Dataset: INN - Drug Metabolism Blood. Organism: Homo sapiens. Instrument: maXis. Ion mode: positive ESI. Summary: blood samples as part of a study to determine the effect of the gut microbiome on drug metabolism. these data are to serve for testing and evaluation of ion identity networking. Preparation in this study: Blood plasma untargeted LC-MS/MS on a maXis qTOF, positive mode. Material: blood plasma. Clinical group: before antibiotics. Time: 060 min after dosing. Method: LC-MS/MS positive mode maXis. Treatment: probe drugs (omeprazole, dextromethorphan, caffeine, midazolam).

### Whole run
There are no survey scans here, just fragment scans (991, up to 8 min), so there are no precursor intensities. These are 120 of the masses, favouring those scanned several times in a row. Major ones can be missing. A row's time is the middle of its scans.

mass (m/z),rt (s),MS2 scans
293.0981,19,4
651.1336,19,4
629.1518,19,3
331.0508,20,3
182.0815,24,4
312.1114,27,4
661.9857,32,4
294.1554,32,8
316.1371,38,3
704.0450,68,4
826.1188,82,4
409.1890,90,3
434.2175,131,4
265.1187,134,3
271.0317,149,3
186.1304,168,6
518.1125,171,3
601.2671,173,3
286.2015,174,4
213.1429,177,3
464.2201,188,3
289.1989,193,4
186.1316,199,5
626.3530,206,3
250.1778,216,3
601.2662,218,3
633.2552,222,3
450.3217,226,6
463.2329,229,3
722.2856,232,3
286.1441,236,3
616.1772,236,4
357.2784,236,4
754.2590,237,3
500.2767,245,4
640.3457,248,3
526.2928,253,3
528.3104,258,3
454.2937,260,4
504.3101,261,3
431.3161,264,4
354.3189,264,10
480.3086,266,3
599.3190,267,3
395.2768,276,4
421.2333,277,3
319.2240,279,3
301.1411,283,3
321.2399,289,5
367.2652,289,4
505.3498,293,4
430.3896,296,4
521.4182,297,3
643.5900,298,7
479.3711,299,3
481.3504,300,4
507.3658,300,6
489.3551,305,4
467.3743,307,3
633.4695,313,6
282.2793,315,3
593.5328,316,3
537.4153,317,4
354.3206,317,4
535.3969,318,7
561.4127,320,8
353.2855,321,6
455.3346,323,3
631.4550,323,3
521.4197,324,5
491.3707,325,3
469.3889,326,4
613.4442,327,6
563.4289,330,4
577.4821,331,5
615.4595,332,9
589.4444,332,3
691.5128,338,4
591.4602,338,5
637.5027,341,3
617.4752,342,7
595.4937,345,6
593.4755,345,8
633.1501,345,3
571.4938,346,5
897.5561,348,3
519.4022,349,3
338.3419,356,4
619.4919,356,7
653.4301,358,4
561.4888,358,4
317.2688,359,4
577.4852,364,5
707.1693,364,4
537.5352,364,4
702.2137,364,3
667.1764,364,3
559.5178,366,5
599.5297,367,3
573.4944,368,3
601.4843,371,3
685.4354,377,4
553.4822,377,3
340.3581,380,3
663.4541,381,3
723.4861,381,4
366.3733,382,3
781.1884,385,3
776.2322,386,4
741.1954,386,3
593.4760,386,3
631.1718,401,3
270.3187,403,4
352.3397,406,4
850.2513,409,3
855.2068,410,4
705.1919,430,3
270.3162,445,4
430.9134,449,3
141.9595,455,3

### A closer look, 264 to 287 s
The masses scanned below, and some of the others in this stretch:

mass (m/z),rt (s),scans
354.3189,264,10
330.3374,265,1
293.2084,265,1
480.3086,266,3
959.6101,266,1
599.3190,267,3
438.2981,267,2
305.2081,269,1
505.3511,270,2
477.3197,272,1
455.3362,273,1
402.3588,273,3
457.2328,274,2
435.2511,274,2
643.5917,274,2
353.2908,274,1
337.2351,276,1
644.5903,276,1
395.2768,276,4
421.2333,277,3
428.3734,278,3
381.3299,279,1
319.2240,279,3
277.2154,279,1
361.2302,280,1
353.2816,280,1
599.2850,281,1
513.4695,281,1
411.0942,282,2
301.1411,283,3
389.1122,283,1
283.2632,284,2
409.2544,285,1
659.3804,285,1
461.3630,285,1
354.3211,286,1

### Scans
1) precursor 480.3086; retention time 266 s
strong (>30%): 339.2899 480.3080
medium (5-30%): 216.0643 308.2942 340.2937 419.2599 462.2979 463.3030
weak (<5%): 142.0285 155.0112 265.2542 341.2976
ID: Assigned product ions: 462.2979 C23H45NO6P+, 339.2899 C21H39O3+, 308.2942 C20H38NO+. Fragments are those of a lysophosphatidylethanolamine. Mass fits LPE 18:1, C23H46NO7P, as [M+H]+.

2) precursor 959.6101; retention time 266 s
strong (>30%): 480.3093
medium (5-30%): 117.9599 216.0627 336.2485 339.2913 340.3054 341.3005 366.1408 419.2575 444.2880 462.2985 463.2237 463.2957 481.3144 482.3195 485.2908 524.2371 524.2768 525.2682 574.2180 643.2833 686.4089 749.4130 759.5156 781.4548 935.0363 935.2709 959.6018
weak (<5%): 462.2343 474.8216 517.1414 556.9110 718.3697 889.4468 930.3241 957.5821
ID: Elutes with scan 1, and the two masses fit one molecule, C23H46NO7P, as [M+H]+ there and [2M+H]+ here. A weak lead: LPE 18:1, C23H46NO7P, [2M+H]+. This ion alone may not settle the call. (p = 0.58)

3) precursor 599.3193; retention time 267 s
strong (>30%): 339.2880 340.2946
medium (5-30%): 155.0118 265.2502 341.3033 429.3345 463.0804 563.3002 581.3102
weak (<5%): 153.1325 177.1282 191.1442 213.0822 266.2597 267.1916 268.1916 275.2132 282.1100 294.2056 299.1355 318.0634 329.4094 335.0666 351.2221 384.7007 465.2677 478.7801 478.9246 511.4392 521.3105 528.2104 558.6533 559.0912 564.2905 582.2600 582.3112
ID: Probably LPI 18:1, C27H51O12P, as [M+H]+. (p = 0.74)

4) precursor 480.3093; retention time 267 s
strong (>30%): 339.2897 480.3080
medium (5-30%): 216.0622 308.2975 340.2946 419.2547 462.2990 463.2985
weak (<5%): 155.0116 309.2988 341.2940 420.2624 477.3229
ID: lysophosphatidylethanolamine; LPE 18:1; C23H46NO7P; [M+H]+. Double-bond position and branching are not determined.

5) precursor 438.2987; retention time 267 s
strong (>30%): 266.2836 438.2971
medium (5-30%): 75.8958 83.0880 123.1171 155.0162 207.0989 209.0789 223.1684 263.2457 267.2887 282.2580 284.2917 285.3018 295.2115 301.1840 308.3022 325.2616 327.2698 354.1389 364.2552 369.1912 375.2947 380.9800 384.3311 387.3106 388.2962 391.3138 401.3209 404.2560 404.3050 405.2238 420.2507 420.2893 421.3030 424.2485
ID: Fragments: 420.2893 C21H43NO5P+, 404.2560 C20H39NO5P+, 284.2917 C18H38NO+, 266.2836 C18H36N+, 223.1684 C14H23O2+, 123.1171 C9H15+. Ion formula C21H45NO6P+; adduct and structure open. (p = 0.95)

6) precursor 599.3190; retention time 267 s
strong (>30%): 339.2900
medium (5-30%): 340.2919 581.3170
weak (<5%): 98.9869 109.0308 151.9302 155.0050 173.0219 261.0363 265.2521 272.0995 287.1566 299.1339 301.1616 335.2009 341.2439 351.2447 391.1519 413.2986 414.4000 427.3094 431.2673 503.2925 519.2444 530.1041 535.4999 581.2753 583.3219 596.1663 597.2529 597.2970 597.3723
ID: Probably LPI 18:1, C27H51O12P, as [M+H]+. (p = 0.74)

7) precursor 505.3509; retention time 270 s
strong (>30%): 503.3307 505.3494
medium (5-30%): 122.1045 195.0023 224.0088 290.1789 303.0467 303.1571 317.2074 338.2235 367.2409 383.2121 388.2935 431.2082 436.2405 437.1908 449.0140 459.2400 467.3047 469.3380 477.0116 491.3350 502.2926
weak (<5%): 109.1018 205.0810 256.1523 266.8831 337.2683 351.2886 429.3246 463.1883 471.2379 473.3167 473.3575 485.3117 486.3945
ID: Best ion formula, uncertain: C28H50NaO6+. A better scan would help confirm this.

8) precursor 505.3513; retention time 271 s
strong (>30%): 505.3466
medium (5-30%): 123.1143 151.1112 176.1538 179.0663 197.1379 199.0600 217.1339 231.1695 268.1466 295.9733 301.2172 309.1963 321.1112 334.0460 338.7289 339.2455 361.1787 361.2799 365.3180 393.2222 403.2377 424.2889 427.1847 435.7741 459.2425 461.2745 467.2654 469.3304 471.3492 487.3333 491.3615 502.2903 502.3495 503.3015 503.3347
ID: Best ion formula, uncertain: C28H50NaO6+. A better scan would help confirm this.

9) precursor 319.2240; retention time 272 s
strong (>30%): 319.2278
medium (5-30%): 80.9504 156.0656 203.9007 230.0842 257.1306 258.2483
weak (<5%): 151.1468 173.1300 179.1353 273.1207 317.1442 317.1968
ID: Best ion formula, uncertain: C20H31O3+. A better scan would help confirm this.

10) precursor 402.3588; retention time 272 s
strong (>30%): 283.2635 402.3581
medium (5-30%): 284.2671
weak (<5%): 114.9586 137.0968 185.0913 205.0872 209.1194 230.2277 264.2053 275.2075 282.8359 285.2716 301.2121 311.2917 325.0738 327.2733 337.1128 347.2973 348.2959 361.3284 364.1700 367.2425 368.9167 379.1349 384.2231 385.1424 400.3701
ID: [M]+ of C23H48NO4; a weak lead is 2-hexadecanoyloxyethyl-bis(2-hydroxyethyl)-methylazanium, CCCCCCCCCCCCCCCC(=O)OCC[N+](C)(CCO)CCO or something close to it. A better scan would help confirm this. (p = 0.64)

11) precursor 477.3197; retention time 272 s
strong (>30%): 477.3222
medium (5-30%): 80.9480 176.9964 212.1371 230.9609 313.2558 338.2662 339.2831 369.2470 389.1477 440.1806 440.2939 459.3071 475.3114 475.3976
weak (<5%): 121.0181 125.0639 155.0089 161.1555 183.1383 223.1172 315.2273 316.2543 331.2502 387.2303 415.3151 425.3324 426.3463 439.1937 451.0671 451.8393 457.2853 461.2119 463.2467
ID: Neutral losses: H2O to 459.3071. Small ions: 161.1555 C9H21O2+.

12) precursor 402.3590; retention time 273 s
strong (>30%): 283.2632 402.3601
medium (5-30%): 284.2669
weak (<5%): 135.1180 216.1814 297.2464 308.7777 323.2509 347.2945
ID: [M]+ of C23H48NO4; a weak lead is 2-hexadecanoyloxyethyl-bis(2-hydroxyethyl)-methylazanium, CCCCCCCCCCCCCCCC(=O)OCC[N+](C)(CCO)CCO or something close to it. (p = 0.67)

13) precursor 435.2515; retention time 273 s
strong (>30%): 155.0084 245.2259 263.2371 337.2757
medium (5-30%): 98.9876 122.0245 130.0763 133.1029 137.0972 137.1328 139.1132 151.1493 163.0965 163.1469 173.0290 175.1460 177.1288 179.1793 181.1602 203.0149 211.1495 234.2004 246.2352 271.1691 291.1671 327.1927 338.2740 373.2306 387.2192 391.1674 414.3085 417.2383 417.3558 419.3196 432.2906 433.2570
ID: A weak lead: LPA 18:2, C21H39O7P, [M+H]+. (p = 0.68)

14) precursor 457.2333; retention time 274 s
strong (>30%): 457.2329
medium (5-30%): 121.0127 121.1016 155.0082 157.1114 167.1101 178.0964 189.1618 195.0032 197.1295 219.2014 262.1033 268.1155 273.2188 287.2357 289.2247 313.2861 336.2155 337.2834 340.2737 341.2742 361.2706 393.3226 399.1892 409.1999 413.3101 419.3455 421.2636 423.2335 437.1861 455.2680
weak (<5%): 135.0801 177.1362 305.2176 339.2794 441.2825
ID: Elutes with scan 13, and the two masses fit one molecule, C21H39O7P, as [M+H]+ there and [M+Na]+ here. So this ion is probably C21H39NaO7P+.

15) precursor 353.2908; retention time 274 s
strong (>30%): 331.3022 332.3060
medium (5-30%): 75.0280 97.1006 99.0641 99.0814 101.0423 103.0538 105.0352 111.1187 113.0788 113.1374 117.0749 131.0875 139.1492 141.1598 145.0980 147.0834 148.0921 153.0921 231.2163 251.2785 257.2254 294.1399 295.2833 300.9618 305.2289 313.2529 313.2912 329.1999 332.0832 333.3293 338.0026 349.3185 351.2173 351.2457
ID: Small ions: 139.1492 C10H19+, 111.1187 C8H15+, 97.1006 C7H13+.

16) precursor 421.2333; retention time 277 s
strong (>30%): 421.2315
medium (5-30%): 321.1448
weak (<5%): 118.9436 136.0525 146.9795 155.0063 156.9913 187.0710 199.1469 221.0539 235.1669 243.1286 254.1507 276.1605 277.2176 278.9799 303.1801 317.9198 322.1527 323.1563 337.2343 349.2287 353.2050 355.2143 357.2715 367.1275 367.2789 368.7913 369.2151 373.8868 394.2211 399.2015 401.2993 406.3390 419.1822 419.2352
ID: Tentatively Tri(butoxyethyl)phosphate, CCCCOCCOP(=O)(OCCOCCCC)OCCOCCCC (C18H39O7P, [M+Na]+).

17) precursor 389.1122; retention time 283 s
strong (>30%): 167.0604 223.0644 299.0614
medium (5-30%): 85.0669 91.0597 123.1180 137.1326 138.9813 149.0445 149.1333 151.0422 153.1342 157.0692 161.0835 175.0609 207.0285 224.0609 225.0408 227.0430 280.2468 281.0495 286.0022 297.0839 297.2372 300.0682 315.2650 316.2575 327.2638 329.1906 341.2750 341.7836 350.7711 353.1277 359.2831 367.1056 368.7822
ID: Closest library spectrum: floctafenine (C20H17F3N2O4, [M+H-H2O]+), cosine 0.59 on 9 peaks; too weak to name it. Small ions: 149.1333 C11H17+, 123.1180 C9H15+.

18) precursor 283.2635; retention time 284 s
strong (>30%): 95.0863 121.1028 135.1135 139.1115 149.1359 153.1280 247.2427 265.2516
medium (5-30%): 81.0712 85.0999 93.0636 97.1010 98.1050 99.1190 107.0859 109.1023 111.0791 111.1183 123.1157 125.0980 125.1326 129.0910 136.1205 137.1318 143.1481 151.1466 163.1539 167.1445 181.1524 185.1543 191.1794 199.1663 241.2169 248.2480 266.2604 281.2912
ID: Fragments: 265.2516 C18H33O+, 247.2427 C18H31+, 153.1280 C10H17O+, 139.1115 C9H15O+, 121.1028 C9H13+, 95.0863 C7H11+. Ion formula C18H35O2+; adduct and structure open. (p = 1.00) Likely class: Fatty Acyls.

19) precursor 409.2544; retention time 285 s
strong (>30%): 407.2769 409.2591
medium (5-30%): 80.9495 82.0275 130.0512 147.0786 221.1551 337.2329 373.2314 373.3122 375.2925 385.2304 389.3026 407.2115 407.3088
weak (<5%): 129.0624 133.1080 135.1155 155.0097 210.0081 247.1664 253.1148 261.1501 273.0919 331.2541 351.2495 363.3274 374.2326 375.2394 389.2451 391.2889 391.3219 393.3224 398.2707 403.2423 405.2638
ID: Neutral losses: HF to 389.2451, 2 H2O to 373.2314.

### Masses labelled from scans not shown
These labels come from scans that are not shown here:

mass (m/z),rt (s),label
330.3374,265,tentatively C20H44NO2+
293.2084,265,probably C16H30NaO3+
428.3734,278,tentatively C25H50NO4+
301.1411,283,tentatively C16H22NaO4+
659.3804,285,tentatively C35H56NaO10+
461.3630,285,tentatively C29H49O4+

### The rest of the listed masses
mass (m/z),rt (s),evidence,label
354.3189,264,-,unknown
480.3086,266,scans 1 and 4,"LPE 18:1, C23H46NO7P [M+H]+"
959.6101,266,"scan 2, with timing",probably [2M+H]+ of the molecule that gives 480.3086 (LPE 18:1)
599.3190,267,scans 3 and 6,"likely LPI 18:1, C27H51O12P [M+H]+"
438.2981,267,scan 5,C21H45NO6P+
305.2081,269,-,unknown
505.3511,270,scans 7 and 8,tentatively C28H50NaO6+
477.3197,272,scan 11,unknown
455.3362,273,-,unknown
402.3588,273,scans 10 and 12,"tentatively 2-hexadecanoyloxyethyl-bis(2-hydroxyethyl)-methylazanium or an isomer, C23H48NO4 [M]+, usually a lab contaminant"
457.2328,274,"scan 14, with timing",probably [M+Na]+ of the molecule that gives 435.2511 (tentatively LPA 18:2)
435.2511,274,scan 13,"tentatively LPA 18:2, C21H39O7P [M+H]+"
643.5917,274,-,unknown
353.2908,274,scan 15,unknown
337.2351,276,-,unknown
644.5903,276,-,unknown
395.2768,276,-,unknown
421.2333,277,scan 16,"tentatively Tri(butoxyethyl)phosphate, C18H39O7P [M+Na]+, usually a lab contaminant"
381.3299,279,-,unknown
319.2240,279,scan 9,tentatively C20H31O3+
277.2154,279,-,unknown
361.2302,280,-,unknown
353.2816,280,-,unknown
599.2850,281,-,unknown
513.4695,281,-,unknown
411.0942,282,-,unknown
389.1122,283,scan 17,unknown
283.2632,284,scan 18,C18H35O2+
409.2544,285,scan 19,unknown
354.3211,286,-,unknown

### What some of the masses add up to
- At 266 s, 2 masses probably come from one molecule, LPE 18:1 (C23H46NO7P): 480.3086 [M+H]+ and 959.6101 [2M+H]+.
- At 274 s, 2 masses probably come from one molecule, tentatively LPA 18:2 (C21H39O7P): 435.2511 [M+H]+ and 457.2328 [M+Na]+.